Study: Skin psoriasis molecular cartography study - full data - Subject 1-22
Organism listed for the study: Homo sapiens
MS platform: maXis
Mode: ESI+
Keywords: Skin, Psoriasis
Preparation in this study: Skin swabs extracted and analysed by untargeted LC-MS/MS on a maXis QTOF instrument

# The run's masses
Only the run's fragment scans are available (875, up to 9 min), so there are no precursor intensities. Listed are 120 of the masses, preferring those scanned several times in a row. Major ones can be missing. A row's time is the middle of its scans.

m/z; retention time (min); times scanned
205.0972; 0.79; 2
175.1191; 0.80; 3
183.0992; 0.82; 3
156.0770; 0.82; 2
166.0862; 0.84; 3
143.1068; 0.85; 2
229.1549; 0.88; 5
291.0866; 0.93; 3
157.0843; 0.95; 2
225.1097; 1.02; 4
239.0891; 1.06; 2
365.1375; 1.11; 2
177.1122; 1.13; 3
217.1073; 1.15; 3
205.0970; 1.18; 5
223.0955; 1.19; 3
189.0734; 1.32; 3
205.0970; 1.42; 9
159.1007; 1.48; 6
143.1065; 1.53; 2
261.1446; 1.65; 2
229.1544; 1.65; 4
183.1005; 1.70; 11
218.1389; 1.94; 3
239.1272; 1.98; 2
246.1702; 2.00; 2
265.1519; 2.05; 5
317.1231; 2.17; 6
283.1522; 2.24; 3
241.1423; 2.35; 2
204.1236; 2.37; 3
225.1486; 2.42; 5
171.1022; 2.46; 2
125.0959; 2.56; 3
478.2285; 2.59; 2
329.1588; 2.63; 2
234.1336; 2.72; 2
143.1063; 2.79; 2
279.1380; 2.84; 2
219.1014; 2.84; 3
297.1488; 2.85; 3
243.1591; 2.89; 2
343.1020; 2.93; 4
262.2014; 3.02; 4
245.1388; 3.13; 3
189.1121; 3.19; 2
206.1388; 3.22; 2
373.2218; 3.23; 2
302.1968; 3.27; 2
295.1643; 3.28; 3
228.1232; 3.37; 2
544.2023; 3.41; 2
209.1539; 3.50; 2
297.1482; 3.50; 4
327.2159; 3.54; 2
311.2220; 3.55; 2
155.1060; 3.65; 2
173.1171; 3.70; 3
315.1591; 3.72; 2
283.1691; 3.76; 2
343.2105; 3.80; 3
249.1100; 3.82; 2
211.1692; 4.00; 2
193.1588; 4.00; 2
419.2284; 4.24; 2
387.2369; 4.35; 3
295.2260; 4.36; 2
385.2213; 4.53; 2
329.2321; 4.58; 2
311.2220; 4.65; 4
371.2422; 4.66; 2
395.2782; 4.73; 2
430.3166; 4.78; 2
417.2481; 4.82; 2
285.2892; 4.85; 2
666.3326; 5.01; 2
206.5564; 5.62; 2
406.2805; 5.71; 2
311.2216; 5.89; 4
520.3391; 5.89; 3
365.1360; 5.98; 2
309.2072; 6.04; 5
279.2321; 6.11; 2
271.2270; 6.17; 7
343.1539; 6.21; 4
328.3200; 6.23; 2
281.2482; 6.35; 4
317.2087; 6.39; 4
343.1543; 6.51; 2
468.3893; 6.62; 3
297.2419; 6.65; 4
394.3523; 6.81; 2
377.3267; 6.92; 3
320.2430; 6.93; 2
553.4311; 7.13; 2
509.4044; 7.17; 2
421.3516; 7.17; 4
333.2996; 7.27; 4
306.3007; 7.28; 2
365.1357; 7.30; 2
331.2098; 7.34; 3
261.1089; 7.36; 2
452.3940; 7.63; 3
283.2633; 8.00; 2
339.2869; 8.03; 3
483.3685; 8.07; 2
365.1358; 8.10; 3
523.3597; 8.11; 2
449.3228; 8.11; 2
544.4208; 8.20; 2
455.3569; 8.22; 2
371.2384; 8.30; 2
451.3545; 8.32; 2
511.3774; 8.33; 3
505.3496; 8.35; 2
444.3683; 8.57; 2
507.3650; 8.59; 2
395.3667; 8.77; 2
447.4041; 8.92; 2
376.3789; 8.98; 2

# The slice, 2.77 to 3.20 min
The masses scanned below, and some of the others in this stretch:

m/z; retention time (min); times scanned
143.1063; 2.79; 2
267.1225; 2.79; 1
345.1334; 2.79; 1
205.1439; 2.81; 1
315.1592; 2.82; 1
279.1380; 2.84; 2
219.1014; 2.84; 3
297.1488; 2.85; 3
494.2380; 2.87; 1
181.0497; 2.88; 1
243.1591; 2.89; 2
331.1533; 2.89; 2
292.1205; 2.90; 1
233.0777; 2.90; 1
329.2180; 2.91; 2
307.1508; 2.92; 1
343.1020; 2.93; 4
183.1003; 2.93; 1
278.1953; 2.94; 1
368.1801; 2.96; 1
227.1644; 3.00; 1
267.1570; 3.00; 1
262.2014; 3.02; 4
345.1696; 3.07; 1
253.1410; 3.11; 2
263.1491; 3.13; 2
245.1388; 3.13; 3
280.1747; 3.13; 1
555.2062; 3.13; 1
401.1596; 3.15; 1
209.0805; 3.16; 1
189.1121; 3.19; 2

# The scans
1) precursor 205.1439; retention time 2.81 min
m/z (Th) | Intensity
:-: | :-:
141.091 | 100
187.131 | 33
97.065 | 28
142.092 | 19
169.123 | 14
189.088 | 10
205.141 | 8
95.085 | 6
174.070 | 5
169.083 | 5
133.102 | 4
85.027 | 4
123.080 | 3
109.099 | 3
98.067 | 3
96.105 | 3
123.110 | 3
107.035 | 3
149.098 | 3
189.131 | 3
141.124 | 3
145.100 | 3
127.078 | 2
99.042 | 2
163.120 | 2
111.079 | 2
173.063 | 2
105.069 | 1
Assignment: Likely formula C10H20O4 ([M+H]+, ion C10H21O4+). This scan alone may not settle the call.
Peaks:
m/z 95.085 C7H11+
m/z 97.065 C6H9O+
m/z 141.091 C8H13O2+
m/z 169.123 C10H17O2+ loss of 2 H2O

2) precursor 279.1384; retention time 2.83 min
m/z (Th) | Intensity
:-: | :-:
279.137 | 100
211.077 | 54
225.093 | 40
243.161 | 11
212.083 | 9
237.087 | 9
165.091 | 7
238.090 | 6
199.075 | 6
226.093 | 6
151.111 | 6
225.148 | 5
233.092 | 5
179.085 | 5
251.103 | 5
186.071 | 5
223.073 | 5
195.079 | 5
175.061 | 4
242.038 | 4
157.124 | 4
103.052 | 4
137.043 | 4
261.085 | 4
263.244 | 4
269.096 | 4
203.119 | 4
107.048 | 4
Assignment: Best ion formula, uncertain: C19H19O2+. This scan alone may not settle the call.

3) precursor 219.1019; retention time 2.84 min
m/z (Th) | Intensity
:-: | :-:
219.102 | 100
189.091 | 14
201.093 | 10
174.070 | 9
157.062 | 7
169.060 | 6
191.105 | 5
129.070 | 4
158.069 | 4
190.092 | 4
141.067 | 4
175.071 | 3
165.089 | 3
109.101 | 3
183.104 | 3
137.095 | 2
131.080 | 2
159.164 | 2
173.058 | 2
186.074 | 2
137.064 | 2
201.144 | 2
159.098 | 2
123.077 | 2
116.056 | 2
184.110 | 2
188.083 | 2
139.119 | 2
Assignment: Likely formula C13H14O3 ([M+H]+, ion C13H15O3+).

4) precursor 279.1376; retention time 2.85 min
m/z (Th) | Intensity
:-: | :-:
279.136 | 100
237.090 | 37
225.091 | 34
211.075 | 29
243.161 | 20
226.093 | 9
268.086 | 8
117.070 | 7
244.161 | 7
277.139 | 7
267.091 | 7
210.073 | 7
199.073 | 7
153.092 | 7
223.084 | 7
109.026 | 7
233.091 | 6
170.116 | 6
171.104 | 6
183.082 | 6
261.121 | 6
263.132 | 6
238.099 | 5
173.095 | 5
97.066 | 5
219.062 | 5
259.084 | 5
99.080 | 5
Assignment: Best ion formula, uncertain: C19H19O2+.

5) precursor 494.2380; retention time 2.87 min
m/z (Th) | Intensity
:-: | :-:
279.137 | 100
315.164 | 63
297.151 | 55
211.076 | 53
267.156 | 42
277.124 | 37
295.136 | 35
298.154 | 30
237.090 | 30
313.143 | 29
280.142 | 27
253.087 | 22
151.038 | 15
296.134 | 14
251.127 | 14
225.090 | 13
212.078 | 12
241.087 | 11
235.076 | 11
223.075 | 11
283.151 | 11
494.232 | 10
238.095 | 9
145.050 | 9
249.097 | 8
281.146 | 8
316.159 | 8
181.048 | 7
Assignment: Best ion formula, uncertain: C25H36NO9+.
Peaks:
m/z 145.050 C6H9O4+
m/z 151.038 C8H7O3+
m/z 181.048 C9H9O4+
m/z 211.076 C14H11O2+
m/z 223.075 C15H11O2+
m/z 225.090 C15H13O2+
m/z 235.076 C16H11O2+
m/z 237.090 C16H13O2+
m/z 241.087 C15H13O3+
m/z 249.097 C10H17O7+
m/z 251.127 C14H19O4+
m/z 253.087 C16H13O3+
m/z 296.134 C11H22NO8+ loss of C14H14O
m/z 297.151 C22H19N+•
m/z 298.154 C19H22O3+•
m/z 313.143 C19H21O4+ loss of C6H15NO5
m/z 315.164 C12H27O9+ loss of C13H9N
m/z 316.159 C11H26NO9+ loss of C14H10
m/z 494.232 C25H36NO9+ (precursor)

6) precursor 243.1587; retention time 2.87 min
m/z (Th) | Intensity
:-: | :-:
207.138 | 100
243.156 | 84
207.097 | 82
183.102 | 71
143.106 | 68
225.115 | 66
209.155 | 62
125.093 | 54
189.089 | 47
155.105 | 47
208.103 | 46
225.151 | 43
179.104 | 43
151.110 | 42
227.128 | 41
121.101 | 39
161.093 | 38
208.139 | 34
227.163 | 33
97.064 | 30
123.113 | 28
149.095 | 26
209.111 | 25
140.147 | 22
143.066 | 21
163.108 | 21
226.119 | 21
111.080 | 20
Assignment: Neutral losses: 2 H2O to 207.138. By mass alone: 121.101 C9H13+. No confident formula. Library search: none.

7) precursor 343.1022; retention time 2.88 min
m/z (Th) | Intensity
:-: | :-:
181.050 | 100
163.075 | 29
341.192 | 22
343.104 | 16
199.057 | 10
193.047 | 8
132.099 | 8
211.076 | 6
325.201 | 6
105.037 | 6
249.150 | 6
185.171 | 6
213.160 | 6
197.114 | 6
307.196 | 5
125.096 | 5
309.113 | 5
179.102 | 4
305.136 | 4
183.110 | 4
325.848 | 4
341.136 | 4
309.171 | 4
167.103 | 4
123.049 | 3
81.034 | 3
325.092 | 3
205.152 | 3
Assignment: Best ion formula, uncertain: C15H19O9+.
Peaks:
m/z 125.096 C8H13O+
m/z 163.075 C10H11O2+ loss of C5H8O7
m/z 181.050 C9H9O4+ loss of C6H10O5
m/z 211.076 C14H11O2+
m/z 343.104 C15H19O9+ (precursor)

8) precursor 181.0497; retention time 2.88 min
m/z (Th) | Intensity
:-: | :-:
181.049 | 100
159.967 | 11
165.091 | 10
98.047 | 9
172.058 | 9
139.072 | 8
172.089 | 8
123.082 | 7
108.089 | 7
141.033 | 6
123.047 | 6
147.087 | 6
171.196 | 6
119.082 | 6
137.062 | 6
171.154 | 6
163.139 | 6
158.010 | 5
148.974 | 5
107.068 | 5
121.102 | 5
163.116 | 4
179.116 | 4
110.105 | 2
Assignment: Best ion formula, uncertain: C9H9O4+. The call may need more than this one scan.

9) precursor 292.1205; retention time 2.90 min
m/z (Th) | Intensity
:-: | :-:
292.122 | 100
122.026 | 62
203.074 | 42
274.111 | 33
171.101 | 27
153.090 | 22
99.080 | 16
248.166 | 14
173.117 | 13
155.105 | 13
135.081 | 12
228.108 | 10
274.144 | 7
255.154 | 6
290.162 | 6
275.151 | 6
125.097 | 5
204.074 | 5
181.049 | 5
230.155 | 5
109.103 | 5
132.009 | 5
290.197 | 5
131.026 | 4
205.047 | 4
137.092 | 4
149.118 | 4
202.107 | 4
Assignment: Likely formula C12H21NO5S ([M+H]+, ion C12H22NO5S+). Likely class: Carboxylic acids and derivatives.
Peaks:
m/z 99.080 C6H11O+ loss of C6H11NO4S
m/z 122.026 C3H8NO2S+ loss of C9H14O3
m/z 135.081 C9H11O+
m/z 149.118 C7H17O3+ loss of C5H5NO2S
m/z 153.090 C9H13O2+ loss of C3H9NO3S
m/z 155.105 C9H15O2+ loss of C3H7NO3S
m/z 171.101 C9H15O3+ loss of C3H7NO2S
m/z 173.117 C9H17O3+ loss of C3H5NO2S
m/z 181.049 C9H9O4+
m/z 202.107 C9H16NO4+ loss of C3H6OS
m/z 203.074 C9H15O3S+ loss of C3H7NO2
m/z 274.111 C12H20NO4S+ loss of H2O
m/z 292.122 C12H22NO5S+ (precursor)
Possible structures for C12H21NO5S [M+H]+ (probability):
O=C(O)CCCCCCCC(=O)NC(CS)C(=O)O (in silico) 5%
O=C(O)C1CCC(O)(CN2CCS(=O)(=O)CC2)CC1 3%
CCCCCC(=O)CC(SCC(N)C(=O)O)C(=O)O (in silico) 3%
something else 89%

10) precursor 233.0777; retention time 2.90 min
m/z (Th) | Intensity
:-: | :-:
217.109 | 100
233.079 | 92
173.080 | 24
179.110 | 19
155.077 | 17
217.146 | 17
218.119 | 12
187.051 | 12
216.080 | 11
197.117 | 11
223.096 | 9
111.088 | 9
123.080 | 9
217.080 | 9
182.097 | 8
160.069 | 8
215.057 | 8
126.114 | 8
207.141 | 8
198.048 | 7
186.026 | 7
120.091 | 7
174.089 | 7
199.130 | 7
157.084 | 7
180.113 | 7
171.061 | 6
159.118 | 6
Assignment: Best ion formula, uncertain: C11H14NaO4+. This scan alone may not settle the call. Much of the strong signal is not assigned to this ion.

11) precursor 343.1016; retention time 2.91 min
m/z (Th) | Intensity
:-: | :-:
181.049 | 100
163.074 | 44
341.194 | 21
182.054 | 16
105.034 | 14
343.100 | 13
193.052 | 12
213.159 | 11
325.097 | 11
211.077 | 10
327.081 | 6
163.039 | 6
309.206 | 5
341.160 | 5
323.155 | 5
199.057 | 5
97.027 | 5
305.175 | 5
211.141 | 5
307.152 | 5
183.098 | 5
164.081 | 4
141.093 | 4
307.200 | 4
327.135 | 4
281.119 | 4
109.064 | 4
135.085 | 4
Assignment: Likely formula C15H18O9 ([M+H]+, ion C15H19O9+).
Peaks:
m/z 97.027 C5H5O2+
m/z 105.034 C7H5O+
m/z 163.039 C9H7O3+ loss of C6H12O6
m/z 181.049 C9H9O4+ loss of C6H10O5
m/z 211.077 C14H11O2+
m/z 343.100 C15H19O9+ (precursor)

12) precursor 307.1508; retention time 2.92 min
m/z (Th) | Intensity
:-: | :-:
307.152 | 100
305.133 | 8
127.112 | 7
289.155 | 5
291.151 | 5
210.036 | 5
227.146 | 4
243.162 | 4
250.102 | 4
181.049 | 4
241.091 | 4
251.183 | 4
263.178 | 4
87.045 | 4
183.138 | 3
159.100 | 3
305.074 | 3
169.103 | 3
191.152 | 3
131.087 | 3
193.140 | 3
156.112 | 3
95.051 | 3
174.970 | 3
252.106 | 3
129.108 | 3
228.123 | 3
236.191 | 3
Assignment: Best ion formula, uncertain: C15H24NaO5+. This scan alone may not settle the call.

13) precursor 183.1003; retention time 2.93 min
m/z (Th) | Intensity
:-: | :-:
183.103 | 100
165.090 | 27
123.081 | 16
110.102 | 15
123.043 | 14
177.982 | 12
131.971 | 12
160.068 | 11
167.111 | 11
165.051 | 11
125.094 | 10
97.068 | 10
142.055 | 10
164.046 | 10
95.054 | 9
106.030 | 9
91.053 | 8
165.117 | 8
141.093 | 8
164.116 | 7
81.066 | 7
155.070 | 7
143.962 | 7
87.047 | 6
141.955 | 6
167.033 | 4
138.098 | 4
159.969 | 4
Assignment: Neutral losses: H2O to 165.090, C2H4 to 155.070. No confident formula. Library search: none.

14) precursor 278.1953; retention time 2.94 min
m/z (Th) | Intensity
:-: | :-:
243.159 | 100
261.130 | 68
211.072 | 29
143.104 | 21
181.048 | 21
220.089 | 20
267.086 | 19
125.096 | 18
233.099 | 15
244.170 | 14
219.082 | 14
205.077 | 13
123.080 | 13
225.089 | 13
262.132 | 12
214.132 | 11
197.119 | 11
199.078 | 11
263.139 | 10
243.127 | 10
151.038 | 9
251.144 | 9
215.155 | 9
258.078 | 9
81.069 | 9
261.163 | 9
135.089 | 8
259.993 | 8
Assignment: Neutral losses: H2O + NH3 to 243.159. No confident formula. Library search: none.

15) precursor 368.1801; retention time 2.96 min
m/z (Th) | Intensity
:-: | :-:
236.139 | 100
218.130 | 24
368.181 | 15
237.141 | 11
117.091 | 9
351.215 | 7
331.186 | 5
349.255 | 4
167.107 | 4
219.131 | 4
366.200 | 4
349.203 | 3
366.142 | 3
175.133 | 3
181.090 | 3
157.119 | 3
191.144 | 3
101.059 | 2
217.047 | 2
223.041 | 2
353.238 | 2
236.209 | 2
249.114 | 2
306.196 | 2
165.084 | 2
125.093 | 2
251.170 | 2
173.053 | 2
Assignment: Likely formula C17H25N3O6 ([M+H]+, ion C17H26N3O6+). This scan alone may not settle the call.
Peaks:
m/z 117.091 C6H13O2+
m/z 167.107 C10H15O2+
m/z 236.139 C12H18N3O2+ loss of C5H8O4
m/z 368.181 C17H26N3O6+ (precursor)
Possible structures for C17H25N3O6 [M+H]+ (probability):
CCCCCC(O)c1cnc2ccn(C3OC(CO)C(O)C3O)c(=O)n12 (in silico) 12%
something else 88%

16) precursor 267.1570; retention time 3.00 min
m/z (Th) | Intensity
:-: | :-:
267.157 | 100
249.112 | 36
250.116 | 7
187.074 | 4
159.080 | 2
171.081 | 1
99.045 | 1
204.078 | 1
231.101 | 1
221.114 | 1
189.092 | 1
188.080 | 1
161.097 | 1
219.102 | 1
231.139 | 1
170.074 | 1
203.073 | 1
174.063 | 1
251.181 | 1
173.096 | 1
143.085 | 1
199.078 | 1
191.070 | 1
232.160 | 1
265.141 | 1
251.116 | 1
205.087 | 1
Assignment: Best ion formula, uncertain: C15H23O4+. This scan alone may not settle the call.

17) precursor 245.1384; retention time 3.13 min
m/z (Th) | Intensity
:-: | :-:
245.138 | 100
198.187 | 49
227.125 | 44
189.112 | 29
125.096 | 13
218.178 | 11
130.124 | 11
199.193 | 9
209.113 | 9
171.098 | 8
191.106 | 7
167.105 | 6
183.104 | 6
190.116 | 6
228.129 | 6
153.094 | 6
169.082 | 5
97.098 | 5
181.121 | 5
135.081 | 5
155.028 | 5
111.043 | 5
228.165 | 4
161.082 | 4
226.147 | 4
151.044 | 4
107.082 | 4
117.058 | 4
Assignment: Composition C12H21O5+; not identified further. This scan alone may not settle the call.

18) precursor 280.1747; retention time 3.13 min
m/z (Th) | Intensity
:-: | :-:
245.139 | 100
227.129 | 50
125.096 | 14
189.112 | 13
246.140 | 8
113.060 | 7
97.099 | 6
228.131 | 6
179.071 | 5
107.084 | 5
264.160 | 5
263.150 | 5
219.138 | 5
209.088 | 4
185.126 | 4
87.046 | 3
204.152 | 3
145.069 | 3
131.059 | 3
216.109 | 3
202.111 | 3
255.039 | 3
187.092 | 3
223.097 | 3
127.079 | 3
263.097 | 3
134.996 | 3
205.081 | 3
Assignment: Likely formula C12H22O6 ([M+NH4]+, ion C12H26NO6+). This scan alone may not settle the call.
Peaks:
m/z 107.084 C8H11+
m/z 113.060 C6H9O2+
m/z 125.096 C8H13O+
m/z 189.112 C9H17O4+ loss of C3H9NO2
m/z 245.139 C12H21O5+ loss of H2O + NH3
m/z 263.150 C12H23O6+ loss of NH3

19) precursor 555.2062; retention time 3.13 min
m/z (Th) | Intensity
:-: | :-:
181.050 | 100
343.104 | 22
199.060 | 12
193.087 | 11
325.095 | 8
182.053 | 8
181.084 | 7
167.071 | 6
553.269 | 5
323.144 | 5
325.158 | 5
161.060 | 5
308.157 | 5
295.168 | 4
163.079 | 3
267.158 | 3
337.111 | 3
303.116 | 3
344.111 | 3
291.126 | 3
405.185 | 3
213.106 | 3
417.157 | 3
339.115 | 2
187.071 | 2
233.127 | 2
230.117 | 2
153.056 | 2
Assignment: Best ion formula, uncertain: C26H35O13+.
Peaks:
m/z 161.060 C10H9O2+
m/z 167.071 C9H11O3+
m/z 181.050 C9H9O4+
m/z 193.087 C11H13O3+
m/z 199.060 C9H11O5+
m/z 295.168 C20H23O2+
m/z 325.158 C24H21O+
m/z 343.104 C15H19O9+

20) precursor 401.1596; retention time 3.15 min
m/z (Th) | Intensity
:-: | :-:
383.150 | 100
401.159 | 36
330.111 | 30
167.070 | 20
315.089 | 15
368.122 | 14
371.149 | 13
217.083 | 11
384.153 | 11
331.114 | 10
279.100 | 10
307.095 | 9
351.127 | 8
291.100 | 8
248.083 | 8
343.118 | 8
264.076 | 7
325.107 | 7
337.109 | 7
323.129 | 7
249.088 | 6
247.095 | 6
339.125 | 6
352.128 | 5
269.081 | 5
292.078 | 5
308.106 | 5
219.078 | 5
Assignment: [M+H-H2O]+ of C22H26O8; best candidate, uncertain: syringaresinol, COc1cc(C2OCC3C(c4cc(OC)c(O)c(OC)c4)OCC23)cc(OC)c1O.
Peaks:
m/z 167.070 C9H11O3+
m/z 219.078 C16H11O+ loss of C6H14O6
m/z 247.095 C14H15O4+ loss of C8H10O3
m/z 269.081 C16H13O4+ loss of C6H12O3
m/z 279.100 C18H15O3+ loss of C4H10O4
m/z 291.100 C19H15O3+
m/z 307.095 C19H15O4+
m/z 323.129 C20H19O4+ loss of C2H6O3
m/z 325.107 C19H17O5+ loss of C3H8O2
m/z 330.111 C18H18O6+•
m/z 337.109 C20H17O5+
m/z 343.118 C19H19O6+ loss of C3H6O
m/z 371.149 C21H23O6+ loss of CH2O
m/z 383.150 C22H23O6+ loss of H2O
m/z 401.159 C22H25O7+ (precursor)
Possible structures for C22H26O8 [M+H-H2O]+ (probability):
syringaresinol, COc1cc(C2OCC3C(c4cc(OC)c(O)c(OC)c4)OCC23)cc(OC)c1O 55%
something else 45%

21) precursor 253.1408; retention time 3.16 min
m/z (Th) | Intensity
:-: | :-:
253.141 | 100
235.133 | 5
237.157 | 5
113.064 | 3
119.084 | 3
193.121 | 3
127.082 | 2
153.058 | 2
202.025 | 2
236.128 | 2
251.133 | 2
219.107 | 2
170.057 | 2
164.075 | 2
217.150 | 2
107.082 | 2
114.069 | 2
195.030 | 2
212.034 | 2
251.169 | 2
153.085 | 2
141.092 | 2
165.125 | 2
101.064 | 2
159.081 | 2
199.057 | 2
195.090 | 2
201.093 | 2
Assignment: Best ion formula, uncertain: C12H22NaO4+.

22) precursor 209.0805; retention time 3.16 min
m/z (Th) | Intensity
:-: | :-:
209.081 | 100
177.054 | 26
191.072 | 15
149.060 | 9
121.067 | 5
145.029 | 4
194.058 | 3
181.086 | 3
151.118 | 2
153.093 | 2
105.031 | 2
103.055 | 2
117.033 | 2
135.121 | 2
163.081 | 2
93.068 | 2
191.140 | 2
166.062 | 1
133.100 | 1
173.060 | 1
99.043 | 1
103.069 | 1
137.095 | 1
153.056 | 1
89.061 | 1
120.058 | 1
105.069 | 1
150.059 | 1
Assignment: Likely formula C11H12O4 ([M+H]+, ion C11H13O4+).
Peaks:
m/z 89.061 C4H9O2+ loss of C7H4O2
m/z 99.043 C5H7O2+ loss of C6H6O2
m/z 103.055 C8H7+ loss of C3H6O4
m/z 105.069 C8H9+ loss of C3H4O4
m/z 117.033 C8H5O+ loss of C3H8O3
m/z 137.095 C9H13O+ loss of C2O3
m/z 145.029 C9H5O2+
m/z 149.060 C9H9O2+ loss of C2H4O2
m/z 173.060 C11H9O2+ loss of 2 H2O
m/z 177.054 C10H9O3+ loss of CH4O
m/z 181.086 C10H13O3+ loss of CO
m/z 194.058 C10H10O4+•
m/z 209.081 C11H13O4+ (precursor)
Possible structures for C11H12O4 [M+H]+ (probability):
Sinapaldehyde, COc1cc(C=CC=O)cc(OC)c1O 33%
Methyl ferulate, COC(=O)C=Cc1ccc(O)c(OC)c1 4%
something else 63%

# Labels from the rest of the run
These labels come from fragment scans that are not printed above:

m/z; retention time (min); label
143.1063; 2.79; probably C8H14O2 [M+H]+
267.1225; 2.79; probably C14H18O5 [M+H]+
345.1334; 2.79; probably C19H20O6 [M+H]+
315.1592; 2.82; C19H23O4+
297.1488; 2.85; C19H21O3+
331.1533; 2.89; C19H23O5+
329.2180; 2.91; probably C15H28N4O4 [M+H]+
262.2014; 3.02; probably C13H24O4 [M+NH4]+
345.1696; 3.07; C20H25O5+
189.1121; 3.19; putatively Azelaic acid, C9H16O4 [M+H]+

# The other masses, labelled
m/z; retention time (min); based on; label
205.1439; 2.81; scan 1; probably C10H20O4 [M+H]+
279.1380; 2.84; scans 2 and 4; tentatively C19H19O2+
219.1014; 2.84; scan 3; probably C13H14O3 [M+H]+
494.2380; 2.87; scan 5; tentatively C25H36NO9+
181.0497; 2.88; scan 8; tentatively C9H9O4+
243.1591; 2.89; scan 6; unknown
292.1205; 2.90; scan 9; probably C12H21NO5S [M+H]+
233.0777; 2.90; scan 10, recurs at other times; tentatively C11H14NaO4+ (the spectrum may be mixed) (perhaps background, or a peak's tail)
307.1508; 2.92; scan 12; tentatively C15H24NaO5+
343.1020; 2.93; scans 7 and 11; probably C15H18O9 [M+H]+
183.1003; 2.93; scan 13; unknown
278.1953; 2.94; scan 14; unknown
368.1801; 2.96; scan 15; probably C17H25N3O6 [M+H]+
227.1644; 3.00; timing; probably [M+H-H2O]+ of the molecule that gives 262.2014 (C13H24O4)
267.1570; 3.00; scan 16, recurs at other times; tentatively C15H23O4+ (perhaps background, or a peak's tail)
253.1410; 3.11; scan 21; tentatively C12H22NaO4+
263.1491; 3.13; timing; probably [M+H]+ of the molecule that gives 280.1747 (C12H22O6)
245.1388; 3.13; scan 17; probably C12H21O5+
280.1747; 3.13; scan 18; probably C12H22O6 [M+NH4]+
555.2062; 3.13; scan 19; tentatively C26H35O13+
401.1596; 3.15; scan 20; tentatively syringaresinol, C22H26O8 [M+H-H2O]+
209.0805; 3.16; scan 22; probably C11H12O4 [M+H]+

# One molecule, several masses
- At 3.02 min, 2 masses probably come from one molecule, C13H24O4: 262.2014 [M+NH4]+ and 227.1644 [M+H-H2O]+.
- At 3.13 min, 2 masses probably come from one molecule, C12H22O6: 280.1747 [M+NH4]+ and 263.1491 [M+H]+.